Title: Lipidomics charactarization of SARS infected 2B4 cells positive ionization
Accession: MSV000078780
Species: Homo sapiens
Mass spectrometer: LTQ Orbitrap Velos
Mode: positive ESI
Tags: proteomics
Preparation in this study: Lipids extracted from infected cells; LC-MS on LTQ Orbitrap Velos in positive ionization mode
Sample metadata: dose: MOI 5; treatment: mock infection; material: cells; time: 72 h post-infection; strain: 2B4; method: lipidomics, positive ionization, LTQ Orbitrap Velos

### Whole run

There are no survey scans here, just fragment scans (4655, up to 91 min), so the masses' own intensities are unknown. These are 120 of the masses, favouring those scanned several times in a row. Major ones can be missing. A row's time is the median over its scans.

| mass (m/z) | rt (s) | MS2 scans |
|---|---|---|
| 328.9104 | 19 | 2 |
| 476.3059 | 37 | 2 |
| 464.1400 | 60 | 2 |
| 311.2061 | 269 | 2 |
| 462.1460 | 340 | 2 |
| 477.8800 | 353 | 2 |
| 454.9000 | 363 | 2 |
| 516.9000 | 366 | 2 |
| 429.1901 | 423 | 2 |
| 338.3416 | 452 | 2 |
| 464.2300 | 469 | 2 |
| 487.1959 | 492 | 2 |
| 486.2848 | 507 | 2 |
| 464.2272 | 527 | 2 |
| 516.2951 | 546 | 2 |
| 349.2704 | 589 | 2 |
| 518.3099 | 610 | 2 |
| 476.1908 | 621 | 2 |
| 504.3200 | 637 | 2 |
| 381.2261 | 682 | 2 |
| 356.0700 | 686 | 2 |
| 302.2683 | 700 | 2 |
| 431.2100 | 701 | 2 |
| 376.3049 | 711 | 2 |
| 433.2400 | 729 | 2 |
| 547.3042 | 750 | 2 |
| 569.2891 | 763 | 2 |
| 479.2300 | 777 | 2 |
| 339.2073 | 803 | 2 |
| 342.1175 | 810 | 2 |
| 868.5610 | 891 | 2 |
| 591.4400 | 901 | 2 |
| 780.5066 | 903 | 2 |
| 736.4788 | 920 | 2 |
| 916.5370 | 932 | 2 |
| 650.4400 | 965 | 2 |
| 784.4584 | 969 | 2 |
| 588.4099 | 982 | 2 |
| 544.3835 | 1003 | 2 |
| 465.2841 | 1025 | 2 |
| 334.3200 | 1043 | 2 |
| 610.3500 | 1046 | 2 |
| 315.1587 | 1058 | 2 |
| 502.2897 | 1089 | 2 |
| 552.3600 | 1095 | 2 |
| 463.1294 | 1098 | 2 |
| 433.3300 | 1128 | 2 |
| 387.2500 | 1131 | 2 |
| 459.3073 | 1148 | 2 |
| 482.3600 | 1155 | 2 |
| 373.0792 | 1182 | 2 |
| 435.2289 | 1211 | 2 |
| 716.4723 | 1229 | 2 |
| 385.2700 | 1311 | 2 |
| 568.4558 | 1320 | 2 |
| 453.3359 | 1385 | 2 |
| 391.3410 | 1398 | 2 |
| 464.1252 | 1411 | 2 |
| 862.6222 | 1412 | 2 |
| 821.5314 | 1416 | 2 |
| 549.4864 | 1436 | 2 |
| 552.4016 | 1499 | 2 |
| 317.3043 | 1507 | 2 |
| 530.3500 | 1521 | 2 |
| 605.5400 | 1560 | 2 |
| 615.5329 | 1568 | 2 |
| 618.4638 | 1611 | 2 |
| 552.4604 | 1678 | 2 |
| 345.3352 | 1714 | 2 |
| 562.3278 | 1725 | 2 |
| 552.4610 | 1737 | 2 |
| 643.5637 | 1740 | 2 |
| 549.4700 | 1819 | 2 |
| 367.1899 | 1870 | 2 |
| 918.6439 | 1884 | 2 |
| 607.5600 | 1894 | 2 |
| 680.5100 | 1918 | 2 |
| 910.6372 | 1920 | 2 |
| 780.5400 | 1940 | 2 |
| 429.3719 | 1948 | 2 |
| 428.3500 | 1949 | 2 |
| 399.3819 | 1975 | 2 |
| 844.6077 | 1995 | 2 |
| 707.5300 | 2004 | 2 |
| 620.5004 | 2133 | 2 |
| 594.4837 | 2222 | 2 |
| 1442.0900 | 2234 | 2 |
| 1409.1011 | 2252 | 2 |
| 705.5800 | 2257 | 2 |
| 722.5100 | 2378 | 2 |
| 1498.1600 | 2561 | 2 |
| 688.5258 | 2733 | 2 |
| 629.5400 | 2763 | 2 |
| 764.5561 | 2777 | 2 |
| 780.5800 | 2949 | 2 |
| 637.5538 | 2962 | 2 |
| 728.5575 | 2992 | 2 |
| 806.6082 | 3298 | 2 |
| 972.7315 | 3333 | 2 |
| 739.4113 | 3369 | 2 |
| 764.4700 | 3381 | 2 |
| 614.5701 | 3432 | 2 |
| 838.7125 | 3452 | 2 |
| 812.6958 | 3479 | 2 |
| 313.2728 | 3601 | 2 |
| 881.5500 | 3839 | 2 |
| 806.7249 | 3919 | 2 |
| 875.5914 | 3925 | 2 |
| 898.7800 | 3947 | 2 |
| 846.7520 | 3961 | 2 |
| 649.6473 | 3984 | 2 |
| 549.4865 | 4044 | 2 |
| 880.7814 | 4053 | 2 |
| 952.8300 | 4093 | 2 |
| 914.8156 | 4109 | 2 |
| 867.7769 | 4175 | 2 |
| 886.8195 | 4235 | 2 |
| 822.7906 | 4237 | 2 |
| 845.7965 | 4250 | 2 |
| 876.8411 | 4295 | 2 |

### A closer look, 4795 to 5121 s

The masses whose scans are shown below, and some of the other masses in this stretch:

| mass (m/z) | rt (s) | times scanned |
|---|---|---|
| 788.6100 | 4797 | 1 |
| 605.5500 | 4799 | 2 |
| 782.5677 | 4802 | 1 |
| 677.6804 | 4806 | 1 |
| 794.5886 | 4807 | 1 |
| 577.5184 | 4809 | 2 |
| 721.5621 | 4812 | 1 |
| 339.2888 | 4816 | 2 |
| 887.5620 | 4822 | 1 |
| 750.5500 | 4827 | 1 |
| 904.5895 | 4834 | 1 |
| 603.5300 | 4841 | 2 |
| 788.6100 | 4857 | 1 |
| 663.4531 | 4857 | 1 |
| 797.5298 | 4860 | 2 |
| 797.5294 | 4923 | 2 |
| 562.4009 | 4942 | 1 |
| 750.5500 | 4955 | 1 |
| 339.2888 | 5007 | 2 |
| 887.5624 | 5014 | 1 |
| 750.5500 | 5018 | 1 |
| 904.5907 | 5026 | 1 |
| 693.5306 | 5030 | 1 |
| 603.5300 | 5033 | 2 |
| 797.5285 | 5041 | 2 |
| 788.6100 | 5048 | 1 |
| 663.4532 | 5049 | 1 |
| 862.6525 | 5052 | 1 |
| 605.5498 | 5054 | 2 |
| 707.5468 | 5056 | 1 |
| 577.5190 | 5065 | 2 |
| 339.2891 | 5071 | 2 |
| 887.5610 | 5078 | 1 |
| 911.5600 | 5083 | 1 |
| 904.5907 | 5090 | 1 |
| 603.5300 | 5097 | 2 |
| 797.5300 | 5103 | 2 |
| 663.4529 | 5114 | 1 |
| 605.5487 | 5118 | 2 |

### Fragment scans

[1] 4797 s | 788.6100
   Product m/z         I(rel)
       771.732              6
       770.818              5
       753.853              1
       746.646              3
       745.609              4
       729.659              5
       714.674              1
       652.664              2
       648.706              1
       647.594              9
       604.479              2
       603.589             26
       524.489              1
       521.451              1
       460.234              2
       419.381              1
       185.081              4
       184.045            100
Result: Best ion formula, uncertain: C44H87NO8P+. A better scan would help confirm this.

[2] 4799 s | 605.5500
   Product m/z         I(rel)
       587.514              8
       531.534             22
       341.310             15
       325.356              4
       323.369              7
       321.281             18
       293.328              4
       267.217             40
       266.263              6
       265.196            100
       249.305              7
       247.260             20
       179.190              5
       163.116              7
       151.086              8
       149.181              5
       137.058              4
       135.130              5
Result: The ion is C39H73O4+. A better scan would help confirm this.

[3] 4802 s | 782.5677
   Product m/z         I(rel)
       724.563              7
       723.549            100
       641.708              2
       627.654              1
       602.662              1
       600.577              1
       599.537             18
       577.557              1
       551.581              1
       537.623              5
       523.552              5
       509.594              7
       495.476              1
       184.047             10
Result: Best ion formula, uncertain: C42H82NNaO8P+. A better scan would help confirm this.

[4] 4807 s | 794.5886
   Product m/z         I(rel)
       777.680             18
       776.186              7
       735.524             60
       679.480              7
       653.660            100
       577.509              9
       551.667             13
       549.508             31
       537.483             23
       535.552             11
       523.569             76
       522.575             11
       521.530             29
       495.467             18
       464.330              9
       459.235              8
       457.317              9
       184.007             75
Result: Best ion formula, uncertain: C42H85NO10P+.
Peaks: m/z 521.530 C35H69O2+; m/z 459.235 C19H40O10P+; m/z 457.317 C25H45O7+

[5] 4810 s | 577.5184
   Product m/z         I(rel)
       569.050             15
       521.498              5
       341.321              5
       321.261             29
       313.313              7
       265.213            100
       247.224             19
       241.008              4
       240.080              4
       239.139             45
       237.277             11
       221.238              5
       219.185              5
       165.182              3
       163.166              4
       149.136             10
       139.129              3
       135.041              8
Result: Best ion formula, uncertain: C37H69O4+. Much of the strong signal is not assigned to this ion.

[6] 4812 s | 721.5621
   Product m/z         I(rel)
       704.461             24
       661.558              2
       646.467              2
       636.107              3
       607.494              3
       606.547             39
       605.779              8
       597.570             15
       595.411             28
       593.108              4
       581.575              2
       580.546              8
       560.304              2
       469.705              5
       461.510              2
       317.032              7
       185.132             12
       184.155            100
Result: Best ion formula, uncertain: C42H78N2O5P+. A better scan would help confirm this. Much of the strong signal is not assigned to this ion.

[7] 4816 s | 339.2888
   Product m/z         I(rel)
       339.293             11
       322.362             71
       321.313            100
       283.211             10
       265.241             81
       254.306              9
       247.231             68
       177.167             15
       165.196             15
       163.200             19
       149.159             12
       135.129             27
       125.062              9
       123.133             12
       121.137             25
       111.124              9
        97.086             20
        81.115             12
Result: The ion is C21H39O3+. A better scan would help confirm this. Much of the strong signal is not assigned to this ion.

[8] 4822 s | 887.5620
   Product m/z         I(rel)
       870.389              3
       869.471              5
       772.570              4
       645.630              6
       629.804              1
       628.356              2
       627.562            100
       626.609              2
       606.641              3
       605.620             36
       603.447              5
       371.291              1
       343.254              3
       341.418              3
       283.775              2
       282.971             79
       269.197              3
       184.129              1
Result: A weak lead: PI 38:4, C47H83O13P, [M+H]+. A better scan would help confirm this.
Peaks: m/z 605.620 C41H81O2+; m/z 603.447 C33H63O9+

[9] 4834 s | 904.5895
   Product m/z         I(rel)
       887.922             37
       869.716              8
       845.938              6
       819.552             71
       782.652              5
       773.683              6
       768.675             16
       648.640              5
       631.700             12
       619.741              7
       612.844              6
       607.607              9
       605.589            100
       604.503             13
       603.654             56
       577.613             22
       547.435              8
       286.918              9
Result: Best ion formula, uncertain: C47H87NO13P+.

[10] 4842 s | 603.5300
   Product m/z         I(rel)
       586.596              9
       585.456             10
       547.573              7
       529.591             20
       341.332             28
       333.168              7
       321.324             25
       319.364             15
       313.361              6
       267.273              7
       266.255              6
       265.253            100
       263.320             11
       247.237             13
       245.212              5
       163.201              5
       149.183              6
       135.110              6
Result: The ion is C39H71O4+. A better scan would help confirm this.

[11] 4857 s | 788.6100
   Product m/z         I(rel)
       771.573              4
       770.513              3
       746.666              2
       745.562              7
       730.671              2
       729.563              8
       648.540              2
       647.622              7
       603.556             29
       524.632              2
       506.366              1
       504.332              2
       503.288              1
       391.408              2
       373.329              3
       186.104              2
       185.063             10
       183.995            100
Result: Best ion formula, uncertain: C44H87NO8P+. A better scan would help confirm this.

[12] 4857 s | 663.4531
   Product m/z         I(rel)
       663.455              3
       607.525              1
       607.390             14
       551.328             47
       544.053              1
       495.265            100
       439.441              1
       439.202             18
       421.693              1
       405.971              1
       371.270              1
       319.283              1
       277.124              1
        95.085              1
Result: [M+H]+ of C42H63O4P; probably Tris(2,4-di-tert-butylphenyl)phosphate, CC(C)(C)c1ccc(OP(=O)(Oc2ccc(C(C)(C)C)cc2C(C)(C)C)Oc2ccc(C(C)(C)C)cc2C(C)(C)C)c(C(C)(C)C)c1 or a near isomer. Class: Organic phosphoric acids and derivatives.
Candidates for C42H63O4P [M+H]+, with the chance of each: 43% Tris(2,4-di-tert-butylphenyl)phosphate, CC(C)(C)c1ccc(OP(=O)(Oc2ccc(C(C)(C)C)cc2C(C)(C)C)Oc2ccc(C(C)(C)C)cc2C(C)(C)C)c(C(C)(C)C)c1; 4% tris(3,5-ditert-butylphenyl) phosphate, CC(C)(C)c1cc(OP(=O)(Oc2cc(C(C)(C)C)cc(C(C)(C)C)c2)Oc2cc(C(C)(C)C)cc(C(C)(C)C)c2)cc(C(C)(C)C)c1; 53% not listed
Peaks: m/z 663.455 precursor; m/z 607.390 C38H56O4P+ (loss of C4H8); m/z 551.328 C34H48O4P+; m/z 495.265 C30H40O4P+; m/z 439.202 C26H32O4P+

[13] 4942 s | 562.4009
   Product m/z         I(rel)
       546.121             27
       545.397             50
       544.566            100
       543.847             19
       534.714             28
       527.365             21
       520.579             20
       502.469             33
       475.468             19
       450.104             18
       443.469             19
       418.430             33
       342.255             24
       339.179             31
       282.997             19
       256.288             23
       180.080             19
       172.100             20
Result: Precursor loses H2O + NH3 to 527.365. Formula: undetermined. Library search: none.

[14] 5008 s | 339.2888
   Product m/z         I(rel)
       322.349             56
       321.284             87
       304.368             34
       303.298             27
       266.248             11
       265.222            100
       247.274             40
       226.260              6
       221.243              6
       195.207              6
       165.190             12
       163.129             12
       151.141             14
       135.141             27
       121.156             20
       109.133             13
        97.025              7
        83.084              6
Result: The ion is C21H39O3+. A better scan would help confirm this. Much of the strong signal is not assigned to this ion.

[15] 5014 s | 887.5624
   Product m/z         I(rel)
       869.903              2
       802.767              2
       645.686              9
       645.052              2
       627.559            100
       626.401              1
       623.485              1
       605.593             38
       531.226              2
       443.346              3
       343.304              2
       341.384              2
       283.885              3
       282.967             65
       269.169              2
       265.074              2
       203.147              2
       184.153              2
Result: Best ion formula, uncertain: C47H84O13P+. A better scan would help confirm this.

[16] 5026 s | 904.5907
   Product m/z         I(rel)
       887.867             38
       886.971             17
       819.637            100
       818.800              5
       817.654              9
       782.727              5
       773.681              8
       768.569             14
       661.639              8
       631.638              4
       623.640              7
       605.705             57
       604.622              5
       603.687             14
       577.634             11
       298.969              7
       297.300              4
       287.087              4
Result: Best ion formula, uncertain: C47H87NO13P+. Much of the strong signal is not assigned to this ion.

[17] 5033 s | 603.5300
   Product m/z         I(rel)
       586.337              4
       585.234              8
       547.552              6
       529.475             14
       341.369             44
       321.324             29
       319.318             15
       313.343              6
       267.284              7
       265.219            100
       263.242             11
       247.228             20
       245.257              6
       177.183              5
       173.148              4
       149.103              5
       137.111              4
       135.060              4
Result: Best ion formula, uncertain: C39H71O4+. A better scan would help confirm this.

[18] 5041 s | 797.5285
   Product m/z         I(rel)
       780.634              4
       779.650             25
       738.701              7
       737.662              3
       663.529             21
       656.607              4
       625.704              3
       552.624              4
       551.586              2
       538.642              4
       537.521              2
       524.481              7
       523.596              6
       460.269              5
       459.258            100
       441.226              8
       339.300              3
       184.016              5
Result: Best ion formula, uncertain: C42H79NaO10P+. A better scan would help confirm this.

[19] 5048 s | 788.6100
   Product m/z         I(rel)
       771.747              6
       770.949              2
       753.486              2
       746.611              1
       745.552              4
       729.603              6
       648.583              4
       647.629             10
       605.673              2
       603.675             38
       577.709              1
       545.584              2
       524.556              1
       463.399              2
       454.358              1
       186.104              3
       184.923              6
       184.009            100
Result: Best ion formula, uncertain: C44H87NO8P+. A better scan would help confirm this.

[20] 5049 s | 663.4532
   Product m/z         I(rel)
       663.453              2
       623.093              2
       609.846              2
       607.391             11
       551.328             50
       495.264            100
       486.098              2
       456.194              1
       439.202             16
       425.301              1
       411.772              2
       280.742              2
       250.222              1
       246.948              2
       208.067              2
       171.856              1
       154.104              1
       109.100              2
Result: [M+H]+ of C42H63O4P; probably Tris(2,4-di-tert-butylphenyl)phosphate, CC(C)(C)c1ccc(OP(=O)(Oc2ccc(C(C)(C)C)cc2C(C)(C)C)Oc2ccc(C(C)(C)C)cc2C(C)(C)C)c(C(C)(C)C)c1 or a near isomer. Class: Organic phosphoric acids and derivatives.
Candidates for C42H63O4P [M+H]+, with the chance of each: 43% Tris(2,4-di-tert-butylphenyl)phosphate, CC(C)(C)c1ccc(OP(=O)(Oc2ccc(C(C)(C)C)cc2C(C)(C)C)Oc2ccc(C(C)(C)C)cc2C(C)(C)C)c(C(C)(C)C)c1; 4% tris(3,5-ditert-butylphenyl) phosphate, CC(C)(C)c1cc(OP(=O)(Oc2cc(C(C)(C)C)cc(C(C)(C)C)c2)Oc2cc(C(C)(C)C)cc(C(C)(C)C)c2)cc(C(C)(C)C)c1; 53% not listed
Peaks: m/z 663.453 precursor; m/z 607.391 C38H56O4P+ (loss of C4H8); m/z 551.328 C34H48O4P+; m/z 495.264 C30H40O4P+; m/z 439.202 C26H32O4P+

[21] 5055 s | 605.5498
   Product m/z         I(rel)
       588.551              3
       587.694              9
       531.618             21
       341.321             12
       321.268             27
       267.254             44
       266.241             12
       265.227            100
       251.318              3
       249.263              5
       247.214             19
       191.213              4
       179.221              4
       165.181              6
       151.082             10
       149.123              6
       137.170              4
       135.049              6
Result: The ion is C39H73O4+. A better scan would help confirm this. Much of the strong signal is not assigned to this ion.

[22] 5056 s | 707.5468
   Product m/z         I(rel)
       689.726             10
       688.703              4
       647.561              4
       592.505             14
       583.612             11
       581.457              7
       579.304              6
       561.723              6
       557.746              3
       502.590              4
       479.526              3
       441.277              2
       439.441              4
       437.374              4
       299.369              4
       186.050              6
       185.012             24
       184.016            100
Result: Tentative formulas, best first: C41H76N2O5P+ 0.15. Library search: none.

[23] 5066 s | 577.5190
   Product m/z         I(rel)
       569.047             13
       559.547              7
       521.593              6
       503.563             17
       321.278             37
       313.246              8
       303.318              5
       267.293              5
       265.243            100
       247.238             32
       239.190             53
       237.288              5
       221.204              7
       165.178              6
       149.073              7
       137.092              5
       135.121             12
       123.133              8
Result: Best ion formula, uncertain: C37H69O4+. Much of the strong signal is not assigned to this ion.

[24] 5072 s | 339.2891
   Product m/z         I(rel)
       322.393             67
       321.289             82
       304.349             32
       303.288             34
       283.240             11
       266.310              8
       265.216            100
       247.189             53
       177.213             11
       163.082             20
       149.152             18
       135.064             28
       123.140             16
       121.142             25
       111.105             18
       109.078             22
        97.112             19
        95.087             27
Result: Best ion formula, uncertain: C21H39O3+. Much of the strong signal is not assigned to this ion.

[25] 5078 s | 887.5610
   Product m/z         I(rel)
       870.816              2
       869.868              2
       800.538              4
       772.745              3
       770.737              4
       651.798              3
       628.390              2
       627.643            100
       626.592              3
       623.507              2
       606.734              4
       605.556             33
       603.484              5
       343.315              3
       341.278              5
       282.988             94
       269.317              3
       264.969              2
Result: Likely the lipid PI 38:4 (C47H83O13P, [M+H]+). A better scan would help confirm this.
Peaks: m/z 603.484 C34H67O8+

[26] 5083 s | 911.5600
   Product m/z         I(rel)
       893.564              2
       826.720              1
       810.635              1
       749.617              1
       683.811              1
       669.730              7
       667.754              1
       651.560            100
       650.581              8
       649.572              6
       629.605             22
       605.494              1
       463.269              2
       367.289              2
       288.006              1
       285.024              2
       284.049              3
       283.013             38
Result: A weak lead: PI 38:3, C47H85O13P, [M+Na]+. A better scan would help confirm this.
Peaks: m/z 649.572 C39H78NaO5+

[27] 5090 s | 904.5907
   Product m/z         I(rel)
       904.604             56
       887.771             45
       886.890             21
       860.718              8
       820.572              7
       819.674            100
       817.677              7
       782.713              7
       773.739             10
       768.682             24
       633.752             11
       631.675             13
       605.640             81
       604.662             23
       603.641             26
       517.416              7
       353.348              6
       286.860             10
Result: Best ion formula, uncertain: C47H87NO13P+. Much of the strong signal is not assigned to this ion.

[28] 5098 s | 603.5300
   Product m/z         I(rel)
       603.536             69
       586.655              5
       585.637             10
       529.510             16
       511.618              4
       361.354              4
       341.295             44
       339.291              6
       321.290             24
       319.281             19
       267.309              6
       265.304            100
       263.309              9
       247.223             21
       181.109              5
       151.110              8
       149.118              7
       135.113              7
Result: The ion is C39H71O4+. A better scan would help confirm this. Much of the strong signal is not assigned to this ion.

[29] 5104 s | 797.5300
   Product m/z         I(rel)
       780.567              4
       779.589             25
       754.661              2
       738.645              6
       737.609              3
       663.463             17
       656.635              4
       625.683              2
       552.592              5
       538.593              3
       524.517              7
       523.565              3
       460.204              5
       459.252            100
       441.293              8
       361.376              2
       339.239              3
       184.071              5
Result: Best ion formula, uncertain: C42H79NaO10P+.
Peaks: m/z 459.252 C23H40O7P+

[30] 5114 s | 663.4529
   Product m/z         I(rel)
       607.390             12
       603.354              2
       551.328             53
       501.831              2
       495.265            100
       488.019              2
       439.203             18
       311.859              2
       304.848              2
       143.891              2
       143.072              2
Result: [M+H]+ of C42H63O4P; probably Tris(2,4-di-tert-butylphenyl)phosphate, CC(C)(C)c1ccc(OP(=O)(Oc2ccc(C(C)(C)C)cc2C(C)(C)C)Oc2ccc(C(C)(C)C)cc2C(C)(C)C)c(C(C)(C)C)c1 or a near isomer. Class: Organic phosphoric acids and derivatives.
Candidates for C42H63O4P [M+H]+, with the chance of each: 43% Tris(2,4-di-tert-butylphenyl)phosphate, CC(C)(C)c1ccc(OP(=O)(Oc2ccc(C(C)(C)C)cc2C(C)(C)C)Oc2ccc(C(C)(C)C)cc2C(C)(C)C)c(C(C)(C)C)c1; 4% tris(3,5-ditert-butylphenyl) phosphate, CC(C)(C)c1cc(OP(=O)(Oc2cc(C(C)(C)C)cc(C(C)(C)C)c2)Oc2cc(C(C)(C)C)cc(C(C)(C)C)c2)cc(C(C)(C)C)c1; 53% not listed
Peaks: m/z 607.390 C38H56O4P+ (loss of C4H8); m/z 551.328 C34H48O4P+; m/z 495.265 C30H40O4P+; m/z 439.203 C26H32O4P+

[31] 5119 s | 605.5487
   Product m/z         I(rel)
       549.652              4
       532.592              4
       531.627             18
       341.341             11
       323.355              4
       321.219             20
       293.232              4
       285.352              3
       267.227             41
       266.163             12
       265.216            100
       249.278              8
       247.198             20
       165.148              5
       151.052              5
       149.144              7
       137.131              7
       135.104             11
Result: Best ion formula, uncertain: C39H73O4+. A better scan would help confirm this.

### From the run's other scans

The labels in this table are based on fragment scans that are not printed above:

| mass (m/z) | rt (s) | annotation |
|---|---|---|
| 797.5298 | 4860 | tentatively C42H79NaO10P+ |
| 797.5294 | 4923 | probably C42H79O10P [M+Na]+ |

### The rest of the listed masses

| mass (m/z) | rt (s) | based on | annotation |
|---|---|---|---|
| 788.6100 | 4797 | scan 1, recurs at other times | tentatively C44H87NO8P+ (perhaps background, or a peak's tail) |
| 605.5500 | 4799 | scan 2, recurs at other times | probably C39H73O4+ (perhaps background, or a peak's tail) |
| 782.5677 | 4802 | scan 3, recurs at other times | tentatively C42H82NNaO8P+ (perhaps background, or a peak's tail) |
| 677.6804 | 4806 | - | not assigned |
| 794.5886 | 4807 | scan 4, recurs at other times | tentatively C42H85NO10P+ (perhaps background, or a peak's tail) |
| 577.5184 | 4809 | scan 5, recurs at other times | tentatively C37H69O4+ (the spectrum may be mixed) (perhaps background, or a peak's tail) |
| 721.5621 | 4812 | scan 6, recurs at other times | tentatively C42H78N2O5P+ (the spectrum may be mixed) (perhaps background, or a peak's tail) |
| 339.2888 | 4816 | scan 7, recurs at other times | probably C21H39O3+ (the spectrum may be mixed) (perhaps background, or a peak's tail) |
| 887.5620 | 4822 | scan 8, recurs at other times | tentatively PI 38:4, C47H83O13P [M+H]+ (perhaps background, or a peak's tail) |
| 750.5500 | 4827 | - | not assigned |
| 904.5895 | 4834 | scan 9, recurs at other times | tentatively C47H87NO13P+ (perhaps background, or a peak's tail) |
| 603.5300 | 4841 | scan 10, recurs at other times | probably C39H71O4+ (perhaps background, or a peak's tail) |
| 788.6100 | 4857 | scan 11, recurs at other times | tentatively C44H87NO8P+ (perhaps background, or a peak's tail) |
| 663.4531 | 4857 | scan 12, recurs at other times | likely Tris(2,4-di-tert-butylphenyl)phosphate or an isomer, C42H63O4P [M+H]+, usually a lab contaminant (perhaps background, or a peak's tail) |
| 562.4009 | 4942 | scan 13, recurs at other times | not assigned (perhaps background, or a peak's tail) |
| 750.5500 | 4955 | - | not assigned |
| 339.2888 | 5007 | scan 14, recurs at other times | probably C21H39O3+ (the spectrum may be mixed) (perhaps background, or a peak's tail) |
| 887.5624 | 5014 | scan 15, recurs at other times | tentatively C47H84O13P+ (perhaps background, or a peak's tail) |
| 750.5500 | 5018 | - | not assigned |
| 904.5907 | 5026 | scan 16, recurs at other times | tentatively C47H87NO13P+ (the spectrum may be mixed) (perhaps background, or a peak's tail) |
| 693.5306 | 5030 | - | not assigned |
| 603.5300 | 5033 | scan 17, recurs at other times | tentatively C39H71O4+ (perhaps background, or a peak's tail) |
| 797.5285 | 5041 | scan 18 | tentatively C42H79NaO10P+ |
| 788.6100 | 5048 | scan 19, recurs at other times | tentatively C44H87NO8P+ (perhaps background, or a peak's tail) |
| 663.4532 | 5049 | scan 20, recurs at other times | likely Tris(2,4-di-tert-butylphenyl)phosphate or an isomer, C42H63O4P [M+H]+, usually a lab contaminant (perhaps background, or a peak's tail) |
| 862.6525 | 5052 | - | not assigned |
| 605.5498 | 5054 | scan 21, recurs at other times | probably C39H73O4+ (the spectrum may be mixed) (perhaps background, or a peak's tail) |
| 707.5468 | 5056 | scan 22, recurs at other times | not assigned (perhaps background, or a peak's tail) |
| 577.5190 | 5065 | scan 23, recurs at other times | tentatively C37H69O4+ (the spectrum may be mixed) (perhaps background, or a peak's tail) |
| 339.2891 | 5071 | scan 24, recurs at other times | tentatively C21H39O3+ (the spectrum may be mixed) (perhaps background, or a peak's tail) |
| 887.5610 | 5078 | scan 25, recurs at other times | likely PI 38:4, C47H83O13P [M+H]+ (perhaps background, or a peak's tail) |
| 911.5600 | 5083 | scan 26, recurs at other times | tentatively PI 38:3, C47H85O13P [M+Na]+ (perhaps background, or a peak's tail) |
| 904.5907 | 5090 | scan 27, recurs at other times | tentatively C47H87NO13P+ (the spectrum may be mixed) (perhaps background, or a peak's tail) |
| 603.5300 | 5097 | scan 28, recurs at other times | probably C39H71O4+ (the spectrum may be mixed) (perhaps background, or a peak's tail) |
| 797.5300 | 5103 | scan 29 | tentatively C42H79NaO10P+ |
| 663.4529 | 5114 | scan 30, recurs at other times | likely Tris(2,4-di-tert-butylphenyl)phosphate or an isomer, C42H63O4P [M+H]+, usually a lab contaminant (perhaps background, or a peak's tail) |
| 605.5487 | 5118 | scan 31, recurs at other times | tentatively C39H73O4+ (perhaps background, or a peak's tail) |